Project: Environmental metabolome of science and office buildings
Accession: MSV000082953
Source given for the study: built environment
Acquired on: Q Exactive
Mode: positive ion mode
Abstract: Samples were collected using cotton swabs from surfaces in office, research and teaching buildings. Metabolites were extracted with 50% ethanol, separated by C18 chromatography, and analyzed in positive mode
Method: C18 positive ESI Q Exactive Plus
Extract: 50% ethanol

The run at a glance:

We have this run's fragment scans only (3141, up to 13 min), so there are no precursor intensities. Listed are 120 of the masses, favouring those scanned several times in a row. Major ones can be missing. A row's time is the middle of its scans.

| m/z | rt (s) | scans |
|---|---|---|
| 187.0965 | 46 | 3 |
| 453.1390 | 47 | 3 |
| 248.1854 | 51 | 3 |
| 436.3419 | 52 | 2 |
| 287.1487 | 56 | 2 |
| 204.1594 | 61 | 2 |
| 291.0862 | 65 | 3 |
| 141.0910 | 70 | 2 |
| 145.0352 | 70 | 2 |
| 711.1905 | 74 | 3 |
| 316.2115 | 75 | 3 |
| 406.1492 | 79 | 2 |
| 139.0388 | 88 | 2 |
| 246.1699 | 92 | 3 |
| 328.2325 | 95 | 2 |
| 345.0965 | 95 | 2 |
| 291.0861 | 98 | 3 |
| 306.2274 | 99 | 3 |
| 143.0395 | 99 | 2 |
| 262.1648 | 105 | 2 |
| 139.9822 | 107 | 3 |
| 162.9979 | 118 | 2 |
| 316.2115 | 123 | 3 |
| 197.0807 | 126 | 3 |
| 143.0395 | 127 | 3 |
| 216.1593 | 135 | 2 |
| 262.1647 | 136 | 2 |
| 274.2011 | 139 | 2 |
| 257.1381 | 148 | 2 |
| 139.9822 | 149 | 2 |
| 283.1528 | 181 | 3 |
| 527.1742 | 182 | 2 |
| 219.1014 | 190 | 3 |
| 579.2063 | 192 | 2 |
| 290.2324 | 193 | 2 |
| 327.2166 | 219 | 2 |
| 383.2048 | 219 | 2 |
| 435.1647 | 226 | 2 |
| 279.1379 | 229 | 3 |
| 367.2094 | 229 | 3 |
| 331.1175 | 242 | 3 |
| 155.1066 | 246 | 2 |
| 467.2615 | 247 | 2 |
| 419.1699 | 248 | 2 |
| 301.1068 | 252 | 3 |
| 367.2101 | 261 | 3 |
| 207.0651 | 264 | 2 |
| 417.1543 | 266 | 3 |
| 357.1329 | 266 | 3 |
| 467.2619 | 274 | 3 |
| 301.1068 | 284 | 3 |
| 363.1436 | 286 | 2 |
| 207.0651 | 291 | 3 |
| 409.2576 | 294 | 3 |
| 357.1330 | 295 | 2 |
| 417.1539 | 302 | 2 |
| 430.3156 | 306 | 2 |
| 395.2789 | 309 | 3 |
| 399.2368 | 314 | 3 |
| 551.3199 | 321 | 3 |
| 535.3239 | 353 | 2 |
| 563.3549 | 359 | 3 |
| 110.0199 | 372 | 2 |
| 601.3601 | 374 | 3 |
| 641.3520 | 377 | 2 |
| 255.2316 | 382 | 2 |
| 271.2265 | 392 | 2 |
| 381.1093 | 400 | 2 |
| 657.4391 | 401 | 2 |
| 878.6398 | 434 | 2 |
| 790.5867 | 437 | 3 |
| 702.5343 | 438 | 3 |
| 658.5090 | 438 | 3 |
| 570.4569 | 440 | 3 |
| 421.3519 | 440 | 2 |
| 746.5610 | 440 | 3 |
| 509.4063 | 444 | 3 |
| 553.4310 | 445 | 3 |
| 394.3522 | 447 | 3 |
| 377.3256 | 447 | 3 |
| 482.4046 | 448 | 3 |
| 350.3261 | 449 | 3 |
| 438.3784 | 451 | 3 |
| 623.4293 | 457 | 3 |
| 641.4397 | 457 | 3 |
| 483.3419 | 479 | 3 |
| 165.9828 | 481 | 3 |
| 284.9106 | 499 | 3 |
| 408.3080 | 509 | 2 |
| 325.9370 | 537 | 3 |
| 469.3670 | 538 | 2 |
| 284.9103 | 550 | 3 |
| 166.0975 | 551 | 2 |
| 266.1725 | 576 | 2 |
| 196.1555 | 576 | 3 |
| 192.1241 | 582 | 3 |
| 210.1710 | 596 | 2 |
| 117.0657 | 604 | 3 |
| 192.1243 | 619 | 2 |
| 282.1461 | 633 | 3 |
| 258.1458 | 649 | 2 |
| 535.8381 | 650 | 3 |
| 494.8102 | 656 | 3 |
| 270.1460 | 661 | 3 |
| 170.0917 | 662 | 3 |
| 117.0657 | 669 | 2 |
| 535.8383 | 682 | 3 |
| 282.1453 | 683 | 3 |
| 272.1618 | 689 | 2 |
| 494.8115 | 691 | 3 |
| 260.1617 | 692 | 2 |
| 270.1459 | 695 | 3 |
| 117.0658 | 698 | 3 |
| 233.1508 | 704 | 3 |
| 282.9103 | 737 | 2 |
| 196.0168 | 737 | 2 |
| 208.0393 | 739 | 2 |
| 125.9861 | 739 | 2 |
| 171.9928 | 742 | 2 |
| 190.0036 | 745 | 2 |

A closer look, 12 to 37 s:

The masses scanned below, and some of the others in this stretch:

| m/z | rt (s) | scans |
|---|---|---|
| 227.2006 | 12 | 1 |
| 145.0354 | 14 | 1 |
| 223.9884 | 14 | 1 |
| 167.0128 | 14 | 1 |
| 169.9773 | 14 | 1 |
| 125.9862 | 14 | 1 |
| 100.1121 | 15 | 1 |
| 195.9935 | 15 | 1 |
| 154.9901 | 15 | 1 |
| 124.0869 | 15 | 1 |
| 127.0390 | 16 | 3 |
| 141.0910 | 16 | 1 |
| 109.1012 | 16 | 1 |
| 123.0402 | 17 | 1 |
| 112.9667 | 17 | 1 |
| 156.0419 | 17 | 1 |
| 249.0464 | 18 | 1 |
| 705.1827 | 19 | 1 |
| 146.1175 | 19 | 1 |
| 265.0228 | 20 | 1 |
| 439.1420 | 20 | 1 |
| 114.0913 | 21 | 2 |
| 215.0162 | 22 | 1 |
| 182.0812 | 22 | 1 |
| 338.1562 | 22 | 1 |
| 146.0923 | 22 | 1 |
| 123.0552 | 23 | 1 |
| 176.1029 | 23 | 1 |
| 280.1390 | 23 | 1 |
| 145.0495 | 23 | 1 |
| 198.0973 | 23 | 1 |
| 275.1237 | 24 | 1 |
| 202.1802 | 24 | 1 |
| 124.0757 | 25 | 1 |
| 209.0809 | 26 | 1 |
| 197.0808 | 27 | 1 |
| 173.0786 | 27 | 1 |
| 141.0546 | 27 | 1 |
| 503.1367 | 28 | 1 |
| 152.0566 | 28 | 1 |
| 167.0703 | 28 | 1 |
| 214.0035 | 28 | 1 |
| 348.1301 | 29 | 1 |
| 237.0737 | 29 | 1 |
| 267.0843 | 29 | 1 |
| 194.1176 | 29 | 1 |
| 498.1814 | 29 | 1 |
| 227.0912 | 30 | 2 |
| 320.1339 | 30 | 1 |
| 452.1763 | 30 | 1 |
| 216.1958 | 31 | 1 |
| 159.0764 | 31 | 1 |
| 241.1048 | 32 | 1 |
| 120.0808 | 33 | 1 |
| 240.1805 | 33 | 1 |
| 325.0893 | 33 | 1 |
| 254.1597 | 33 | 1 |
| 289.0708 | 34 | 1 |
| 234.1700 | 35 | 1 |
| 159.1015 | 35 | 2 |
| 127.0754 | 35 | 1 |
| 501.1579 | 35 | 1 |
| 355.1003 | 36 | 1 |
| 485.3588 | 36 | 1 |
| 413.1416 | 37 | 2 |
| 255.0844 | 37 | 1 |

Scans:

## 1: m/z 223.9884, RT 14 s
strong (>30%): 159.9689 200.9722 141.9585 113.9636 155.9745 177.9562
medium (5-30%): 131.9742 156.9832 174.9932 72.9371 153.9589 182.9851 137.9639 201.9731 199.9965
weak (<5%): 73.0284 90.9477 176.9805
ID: Reads as inorganic or metal-containing ion. (p = 0.80)

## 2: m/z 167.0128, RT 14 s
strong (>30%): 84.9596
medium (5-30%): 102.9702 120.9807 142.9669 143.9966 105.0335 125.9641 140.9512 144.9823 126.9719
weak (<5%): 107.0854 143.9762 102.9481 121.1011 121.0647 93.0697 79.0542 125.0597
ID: Reads as inorganic or metal-containing ion. (p = 0.80)

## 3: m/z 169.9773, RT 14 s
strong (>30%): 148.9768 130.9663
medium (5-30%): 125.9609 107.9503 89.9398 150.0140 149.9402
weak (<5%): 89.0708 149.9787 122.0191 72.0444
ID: Reads as inorganic or metal-containing ion. (p = 0.80)

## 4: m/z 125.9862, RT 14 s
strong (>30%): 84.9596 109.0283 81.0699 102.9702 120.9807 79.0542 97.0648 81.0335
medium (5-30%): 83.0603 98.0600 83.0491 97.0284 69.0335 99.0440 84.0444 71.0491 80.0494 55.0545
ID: Unknown.

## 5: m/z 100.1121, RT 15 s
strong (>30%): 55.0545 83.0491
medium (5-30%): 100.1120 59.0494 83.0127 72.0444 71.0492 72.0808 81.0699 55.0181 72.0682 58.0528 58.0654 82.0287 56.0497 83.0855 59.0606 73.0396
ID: The ion is C6H14N+.

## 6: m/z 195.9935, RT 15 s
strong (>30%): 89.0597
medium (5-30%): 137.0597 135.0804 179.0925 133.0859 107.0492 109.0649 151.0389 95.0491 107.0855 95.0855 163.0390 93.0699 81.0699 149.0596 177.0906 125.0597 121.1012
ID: Probably not a sample metabolite as such: iron adduct ion, FeC6H8N2O2+. This scan alone may not settle the call. (p = 0.92)

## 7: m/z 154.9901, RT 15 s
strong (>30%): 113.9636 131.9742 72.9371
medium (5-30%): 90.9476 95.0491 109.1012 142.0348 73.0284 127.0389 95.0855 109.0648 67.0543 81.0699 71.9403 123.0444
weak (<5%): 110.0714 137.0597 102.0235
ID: Reads as inorganic or metal-containing ion. (p = 0.80)

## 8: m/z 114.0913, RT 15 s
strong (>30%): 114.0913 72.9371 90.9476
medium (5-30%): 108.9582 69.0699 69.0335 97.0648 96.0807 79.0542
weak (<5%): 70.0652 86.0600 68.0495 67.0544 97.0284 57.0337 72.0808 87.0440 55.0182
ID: Ion formula probably C6H12NO+. Some main peaks are unassigned, so the spectrum may be mixed.

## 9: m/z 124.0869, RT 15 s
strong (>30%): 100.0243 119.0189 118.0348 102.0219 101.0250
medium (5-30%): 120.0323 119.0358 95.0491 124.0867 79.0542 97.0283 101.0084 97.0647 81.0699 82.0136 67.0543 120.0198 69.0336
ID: Ion formula probably C6H10N3+. The call may need more than this one scan. Some main peaks are unassigned, so the spectrum may be mixed.

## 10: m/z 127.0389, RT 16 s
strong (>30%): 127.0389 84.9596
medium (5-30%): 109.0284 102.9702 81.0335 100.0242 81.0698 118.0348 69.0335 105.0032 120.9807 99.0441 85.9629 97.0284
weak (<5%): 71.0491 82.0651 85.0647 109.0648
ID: The ion is C6H7O3+.

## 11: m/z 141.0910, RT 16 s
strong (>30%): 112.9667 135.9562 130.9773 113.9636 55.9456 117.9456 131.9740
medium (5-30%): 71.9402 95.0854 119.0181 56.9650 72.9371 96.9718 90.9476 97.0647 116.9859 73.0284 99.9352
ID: C8H13O2+; most likely C8H12O2 as [M+H]+. No structure assigned. Some main peaks are unassigned, so the spectrum may be mixed.

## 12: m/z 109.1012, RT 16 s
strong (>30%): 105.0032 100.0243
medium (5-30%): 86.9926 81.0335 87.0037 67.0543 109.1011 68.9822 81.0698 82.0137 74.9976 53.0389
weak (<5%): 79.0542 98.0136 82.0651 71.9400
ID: The ion is C8H13+. This scan alone may not settle the call. Some main peaks are unassigned, so the spectrum may be mixed.

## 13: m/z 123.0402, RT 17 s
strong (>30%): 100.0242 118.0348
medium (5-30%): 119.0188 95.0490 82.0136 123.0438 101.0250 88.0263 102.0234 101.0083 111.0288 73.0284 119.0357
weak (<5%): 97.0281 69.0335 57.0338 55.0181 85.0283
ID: Probably not a sample metabolite as such: magnesium adduct ion, MgC4H7N2O+. (p = 0.82)

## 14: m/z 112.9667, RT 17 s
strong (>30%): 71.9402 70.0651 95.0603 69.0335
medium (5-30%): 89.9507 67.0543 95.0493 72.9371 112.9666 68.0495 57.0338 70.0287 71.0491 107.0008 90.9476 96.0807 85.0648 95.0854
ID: Unassigned.

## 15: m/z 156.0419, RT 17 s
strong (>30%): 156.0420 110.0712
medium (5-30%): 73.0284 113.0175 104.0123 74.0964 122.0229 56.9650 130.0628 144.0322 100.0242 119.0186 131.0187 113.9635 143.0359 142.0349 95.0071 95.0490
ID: By mass alone: 95.0490 C6H7O+, 73.0284 C3H5O2+.

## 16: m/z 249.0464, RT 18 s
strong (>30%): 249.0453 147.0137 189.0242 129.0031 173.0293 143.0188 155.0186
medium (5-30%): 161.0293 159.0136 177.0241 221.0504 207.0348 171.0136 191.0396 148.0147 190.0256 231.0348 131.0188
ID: Precursor loses CO to 221.0504, C2H2O to 207.0348, C2H4O2 to 189.0242.

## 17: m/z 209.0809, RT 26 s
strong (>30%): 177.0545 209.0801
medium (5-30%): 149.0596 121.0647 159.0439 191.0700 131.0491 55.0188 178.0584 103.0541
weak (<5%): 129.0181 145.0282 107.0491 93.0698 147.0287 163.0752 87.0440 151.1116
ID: The ion is C11H13O4+. (p = 1.00).
Assigned peaks:
m/z 93.0698 C7H9+
m/z 103.0541 C8H7+
m/z 107.0491 C7H7O+
m/z 121.0647 C8H9O+
m/z 129.0181 C5H5O4+
m/z 131.0491 C9H7O+
m/z 145.0282 C9H5O2+
m/z 149.0596 C9H9O2+
m/z 159.0439 C10H7O2+
m/z 177.0545 C10H9O3+
m/z 191.0700 C11H11O3+
m/z 209.0801 precursor

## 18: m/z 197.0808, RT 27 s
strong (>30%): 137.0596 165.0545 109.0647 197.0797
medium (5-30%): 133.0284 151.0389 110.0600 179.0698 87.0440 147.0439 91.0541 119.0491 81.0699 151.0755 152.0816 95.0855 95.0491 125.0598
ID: The ion is C10H13O4+. (p = 1.00).
Assigned peaks:
m/z 81.0699 C6H9+
m/z 87.0440 C4H7O2+
m/z 91.0541 C7H7+
m/z 95.0491 C6H7O+
m/z 95.0855 C7H11+
m/z 109.0647 C7H9O+
m/z 119.0491 C8H7O+
m/z 125.0598 C7H9O2+
m/z 133.0284 C8H5O2+
m/z 137.0596 C8H9O2+
m/z 147.0439 C9H7O2+
m/z 151.0389 C8H7O3+
m/z 151.0755 C9H11O2+
m/z 165.0545 C9H9O3+
m/z 179.0698 C10H11O3+
m/z 197.0797 precursor

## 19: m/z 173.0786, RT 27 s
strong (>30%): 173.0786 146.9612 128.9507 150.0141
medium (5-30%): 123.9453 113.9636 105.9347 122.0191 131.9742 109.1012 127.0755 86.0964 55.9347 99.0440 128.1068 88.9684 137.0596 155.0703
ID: By mass alone: 99.0440 C5H7O2+.

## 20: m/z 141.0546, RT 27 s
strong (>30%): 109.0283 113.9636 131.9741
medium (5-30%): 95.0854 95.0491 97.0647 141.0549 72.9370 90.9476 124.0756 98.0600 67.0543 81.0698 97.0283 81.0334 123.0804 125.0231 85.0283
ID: C7H9O3+; most likely C7H8O3 as [M+H]+. No structure assigned.

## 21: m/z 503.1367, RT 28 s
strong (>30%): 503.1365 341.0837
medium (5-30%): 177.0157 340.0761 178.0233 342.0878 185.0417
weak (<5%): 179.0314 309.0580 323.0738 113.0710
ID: C19H28NaO14+; most likely C19H28O14 as [M+Na]+. No structure assigned. (p = 0.99). Class: Organooxygen compounds.
Structure candidates for C19H28O14 [M+Na]+, most likely first:
COc1cc(O)cc(OC2OC(CO)C(O)C(O)C2O)c1OC1OC(CO)C(O)C(O)C1O (in silico), p=0.11
COc1c(OC2OC(CO)C(O)C(O)C2O)ccc(OC2OC(CO)C(O)C(O)C2O)c1O (in silico), p=0.04
COc1cc(OC2OC(CO)C(O)C(O)C2O)cc(O)c1OC1OC(CO)C(O)C(O)C1O (in silico), p=0.04
none of these, p=0.81
Assigned peaks:
m/z 177.0157 C7H6NaO4+
m/z 179.0314 C7H8NaO4+
m/z 185.0417 C6H10NaO5+
m/z 340.0761 C13H17NaO9+•
m/z 341.0837 C13H18NaO9+
m/z 503.1365 precursor

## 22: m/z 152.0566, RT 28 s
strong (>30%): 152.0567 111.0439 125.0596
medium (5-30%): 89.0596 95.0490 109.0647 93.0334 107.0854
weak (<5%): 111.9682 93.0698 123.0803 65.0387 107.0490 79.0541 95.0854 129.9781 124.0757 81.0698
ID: Ion formula probably C5H6N5O+.

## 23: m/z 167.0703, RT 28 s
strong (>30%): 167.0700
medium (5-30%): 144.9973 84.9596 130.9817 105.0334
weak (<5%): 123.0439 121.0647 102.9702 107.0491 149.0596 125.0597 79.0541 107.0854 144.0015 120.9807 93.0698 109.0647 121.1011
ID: C9H11O3+; most likely C9H10O3 as [M+H]+. No structure assigned.

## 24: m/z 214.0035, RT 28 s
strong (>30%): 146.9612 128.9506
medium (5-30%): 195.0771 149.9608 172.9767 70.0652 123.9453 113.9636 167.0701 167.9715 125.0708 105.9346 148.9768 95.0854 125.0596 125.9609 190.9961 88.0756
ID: Reads as inorganic or metal-containing ion. (p = 0.80)

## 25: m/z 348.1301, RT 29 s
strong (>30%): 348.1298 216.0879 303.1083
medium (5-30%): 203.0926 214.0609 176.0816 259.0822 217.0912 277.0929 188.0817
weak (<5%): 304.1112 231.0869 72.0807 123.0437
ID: Kinetin Riboside, OCC1OC(n2cnc3c(NCc4ccco4)ncnc32)C(O)C1O or a close isomer (C15H17N5O5, [M+H]+). (p = 0.91).
Structure candidates for C15H17N5O5 [M+H]+, most likely first:
Kinetin Riboside, OCC1OC(n2cnc3c(NCc4ccco4)ncnc32)C(O)C1O, p=0.48
CC#Cc1nc(N)c2c(C(N)=O)cn(C3OC(CO)C(O)C3O)c2n1, p=0.06
none of these, p=0.46
Assigned peaks:
m/z 176.0816 C9H10N3O+
m/z 188.0817 C10H10N3O+
m/z 203.0926 C10H11N4O+
m/z 214.0609 C11H8N3O2+
m/z 216.0879 C10H10N5O+
m/z 231.0869 C11H11N4O2+
m/z 259.0822 C12H11N4O3+
m/z 277.0929 C12H13N4O4+
m/z 303.1083 C14H15N4O4+
m/z 348.1298 precursor

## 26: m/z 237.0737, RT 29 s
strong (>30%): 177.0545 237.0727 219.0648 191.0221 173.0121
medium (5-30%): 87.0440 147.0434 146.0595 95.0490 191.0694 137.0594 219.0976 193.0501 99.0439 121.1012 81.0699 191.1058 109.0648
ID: Ion formula probably C10H14NaO5+. Another ion of the same compound would help confirm this. (p = 0.77).
Assigned peaks:
m/z 81.0699 C6H9+
m/z 87.0440 C4H7O2+
m/z 95.0490 C6H7O+
m/z 99.0439 C5H7O2+
m/z 109.0648 C7H9O+
m/z 137.0594 C8H9O2+
m/z 147.0434 C9H7O2+
m/z 177.0545 C10H9O3+
m/z 237.0727 precursor

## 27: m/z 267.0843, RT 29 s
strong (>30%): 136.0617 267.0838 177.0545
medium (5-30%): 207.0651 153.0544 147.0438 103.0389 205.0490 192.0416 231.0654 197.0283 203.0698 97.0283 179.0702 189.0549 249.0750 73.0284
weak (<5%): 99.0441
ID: Ion formula probably C11H16NaO6+. Another ion of the same compound would help confirm this. (p = 0.72).
Assigned peaks:
m/z 73.0284 C3H5O2+
m/z 97.0283 C5H5O2+
m/z 99.0441 C5H7O2+
m/z 103.0389 C4H7O3+
m/z 147.0438 C9H7O2+
m/z 153.0544 C8H9O3+
m/z 177.0545 C10H9O3+
m/z 179.0702 C10H11O3+
m/z 189.0549 C11H9O3+
m/z 207.0651 C11H11O4+
m/z 267.0838 precursor

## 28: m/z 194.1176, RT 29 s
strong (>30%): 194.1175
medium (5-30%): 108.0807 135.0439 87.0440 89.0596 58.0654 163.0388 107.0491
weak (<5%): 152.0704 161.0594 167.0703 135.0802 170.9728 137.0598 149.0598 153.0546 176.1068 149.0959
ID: The ion is C11H16NO2+. (p = 0.96).
Assigned peaks:
m/z 58.0654 C3H8N+
m/z 87.0440 C4H7O2+
m/z 107.0491 C7H7O+
m/z 108.0807 C7H10N+
m/z 135.0439 C8H7O2+
m/z 135.0802 C9H11O+
m/z 137.0598 C8H9O2+
m/z 149.0598 C9H9O2+
m/z 149.0959 C10H13O+
m/z 152.0704 C8H10NO2+
m/z 176.1068 C11H14NO+
m/z 194.1175 precursor

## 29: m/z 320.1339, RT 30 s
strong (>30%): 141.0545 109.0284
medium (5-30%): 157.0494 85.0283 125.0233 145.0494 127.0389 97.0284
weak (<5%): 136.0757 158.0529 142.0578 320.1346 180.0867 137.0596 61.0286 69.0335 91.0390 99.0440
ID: The ion is C13H22NO8+. (p = 1.00). Class: Organooxygen compounds.
Assigned peaks:
m/z 85.0283 C4H5O2+
m/z 97.0284 C5H5O2+
m/z 109.0284 C6H5O2+
m/z 125.0233 C6H5O3+
m/z 127.0389 C6H7O3+
m/z 141.0545 C7H9O3+
m/z 145.0494 C6H9O4+
m/z 157.0494 C7H9O4+
m/z 320.1346 precursor

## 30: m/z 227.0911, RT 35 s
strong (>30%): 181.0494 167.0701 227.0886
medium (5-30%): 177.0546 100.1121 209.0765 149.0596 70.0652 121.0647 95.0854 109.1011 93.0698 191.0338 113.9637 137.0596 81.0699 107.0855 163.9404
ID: The ion is C11H15O5+. This scan alone may not settle the call. (p = 0.93).
Assigned peaks:
m/z 81.0699 C6H9+
m/z 93.0698 C7H9+
m/z 95.0854 C7H11+
m/z 107.0855 C8H11+
m/z 109.1011 C8H13+
m/z 121.0647 C8H9O+
m/z 137.0596 C8H9O2+
m/z 149.0596 C9H9O2+
m/z 167.0701 C9H11O3+
m/z 177.0546 C10H9O3+
m/z 181.0494 C9H9O4+
m/z 227.0886 precursor

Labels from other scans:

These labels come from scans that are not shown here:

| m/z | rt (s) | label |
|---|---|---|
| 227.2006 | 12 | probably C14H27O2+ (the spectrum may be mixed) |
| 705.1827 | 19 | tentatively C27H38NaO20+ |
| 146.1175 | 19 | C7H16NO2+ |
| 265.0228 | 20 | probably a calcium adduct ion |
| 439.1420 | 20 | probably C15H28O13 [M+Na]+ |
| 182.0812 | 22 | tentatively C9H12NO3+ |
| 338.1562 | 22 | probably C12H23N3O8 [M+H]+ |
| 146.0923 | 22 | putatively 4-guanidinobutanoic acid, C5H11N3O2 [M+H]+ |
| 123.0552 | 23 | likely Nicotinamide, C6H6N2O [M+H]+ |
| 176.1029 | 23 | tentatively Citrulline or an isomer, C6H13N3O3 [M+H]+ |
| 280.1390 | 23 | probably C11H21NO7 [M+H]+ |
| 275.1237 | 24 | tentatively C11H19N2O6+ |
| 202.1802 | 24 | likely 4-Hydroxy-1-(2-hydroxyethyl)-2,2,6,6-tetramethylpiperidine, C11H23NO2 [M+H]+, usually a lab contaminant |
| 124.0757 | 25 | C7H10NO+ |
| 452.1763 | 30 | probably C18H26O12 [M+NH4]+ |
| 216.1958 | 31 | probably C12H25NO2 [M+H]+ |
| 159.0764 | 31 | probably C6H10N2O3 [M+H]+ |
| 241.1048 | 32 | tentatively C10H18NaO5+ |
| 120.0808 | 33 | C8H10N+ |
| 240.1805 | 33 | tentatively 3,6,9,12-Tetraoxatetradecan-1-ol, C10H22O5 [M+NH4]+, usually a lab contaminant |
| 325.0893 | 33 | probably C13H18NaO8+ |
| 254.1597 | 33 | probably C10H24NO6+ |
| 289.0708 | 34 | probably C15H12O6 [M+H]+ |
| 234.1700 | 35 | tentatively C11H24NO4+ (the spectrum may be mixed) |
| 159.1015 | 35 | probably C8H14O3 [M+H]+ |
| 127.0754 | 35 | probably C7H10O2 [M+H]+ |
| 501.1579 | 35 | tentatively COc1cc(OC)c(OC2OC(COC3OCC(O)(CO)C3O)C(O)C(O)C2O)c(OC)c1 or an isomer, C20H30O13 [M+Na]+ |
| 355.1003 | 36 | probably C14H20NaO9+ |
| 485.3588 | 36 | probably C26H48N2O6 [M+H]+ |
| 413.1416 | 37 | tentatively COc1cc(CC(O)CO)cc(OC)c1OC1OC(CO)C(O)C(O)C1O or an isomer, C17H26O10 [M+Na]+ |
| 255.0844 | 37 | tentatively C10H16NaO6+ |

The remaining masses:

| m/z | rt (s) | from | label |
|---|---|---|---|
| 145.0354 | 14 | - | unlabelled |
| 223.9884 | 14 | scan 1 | probably an inorganic or metal-containing ion |
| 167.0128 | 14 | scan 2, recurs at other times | probably an inorganic or metal-containing ion (perhaps background, or a peak's tail) |
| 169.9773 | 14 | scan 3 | probably an inorganic or metal-containing ion |
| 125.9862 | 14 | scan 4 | unlabelled |
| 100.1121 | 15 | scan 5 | probably C6H14N+ |
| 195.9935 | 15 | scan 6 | probably an iron adduct ion |
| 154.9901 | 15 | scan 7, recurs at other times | probably an inorganic or metal-containing ion (perhaps background, or a peak's tail) |
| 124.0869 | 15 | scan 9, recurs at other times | tentatively C6H10N3+ (the spectrum may be mixed) (perhaps background, or a peak's tail) |
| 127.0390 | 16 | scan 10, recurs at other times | probably C6H7O3+ (perhaps background, or a peak's tail) |
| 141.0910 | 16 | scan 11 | probably C8H12O2 [M+H]+ (the spectrum may be mixed) |
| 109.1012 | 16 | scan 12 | probably C8H13+ (the spectrum may be mixed) |
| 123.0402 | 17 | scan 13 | probably a magnesium adduct ion |
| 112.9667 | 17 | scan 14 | unlabelled |
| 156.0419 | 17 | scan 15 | unlabelled |
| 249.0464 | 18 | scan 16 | unlabelled |
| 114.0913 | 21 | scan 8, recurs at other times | tentatively C6H12NO+ (the spectrum may be mixed) (perhaps background, or a peak's tail) |
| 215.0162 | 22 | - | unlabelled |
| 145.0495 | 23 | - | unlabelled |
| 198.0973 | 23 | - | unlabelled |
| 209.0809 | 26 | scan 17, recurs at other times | C11H13O4+ (perhaps background, or a peak's tail) |
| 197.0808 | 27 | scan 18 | C10H13O4+ |
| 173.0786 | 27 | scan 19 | unlabelled |
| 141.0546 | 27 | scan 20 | probably C7H8O3 [M+H]+ |
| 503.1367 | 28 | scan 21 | probably C19H28O14 [M+Na]+ |
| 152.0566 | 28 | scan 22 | tentatively C5H6N5O+ |
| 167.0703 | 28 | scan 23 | probably C9H10O3 [M+H]+ |
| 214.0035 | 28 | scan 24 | probably an inorganic or metal-containing ion |
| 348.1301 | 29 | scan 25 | Kinetin Riboside or an isomer, C15H17N5O5 [M+H]+ |
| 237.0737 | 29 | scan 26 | tentatively C10H14NaO5+ |
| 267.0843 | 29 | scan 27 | tentatively C11H16NaO6+ |
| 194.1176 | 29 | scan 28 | C11H16NO2+ |
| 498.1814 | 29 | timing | probably [M+NH4]+ of the molecule that gives 503.1367 (C19H28O14) |
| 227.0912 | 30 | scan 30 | probably C11H15O5+ |
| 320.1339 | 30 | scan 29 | C13H22NO8+ |

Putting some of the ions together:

- At 28 s, 2 masses probably come from one molecule, C19H28O14: 503.1367 [M+Na]+ and 498.1814 [M+NH4]+.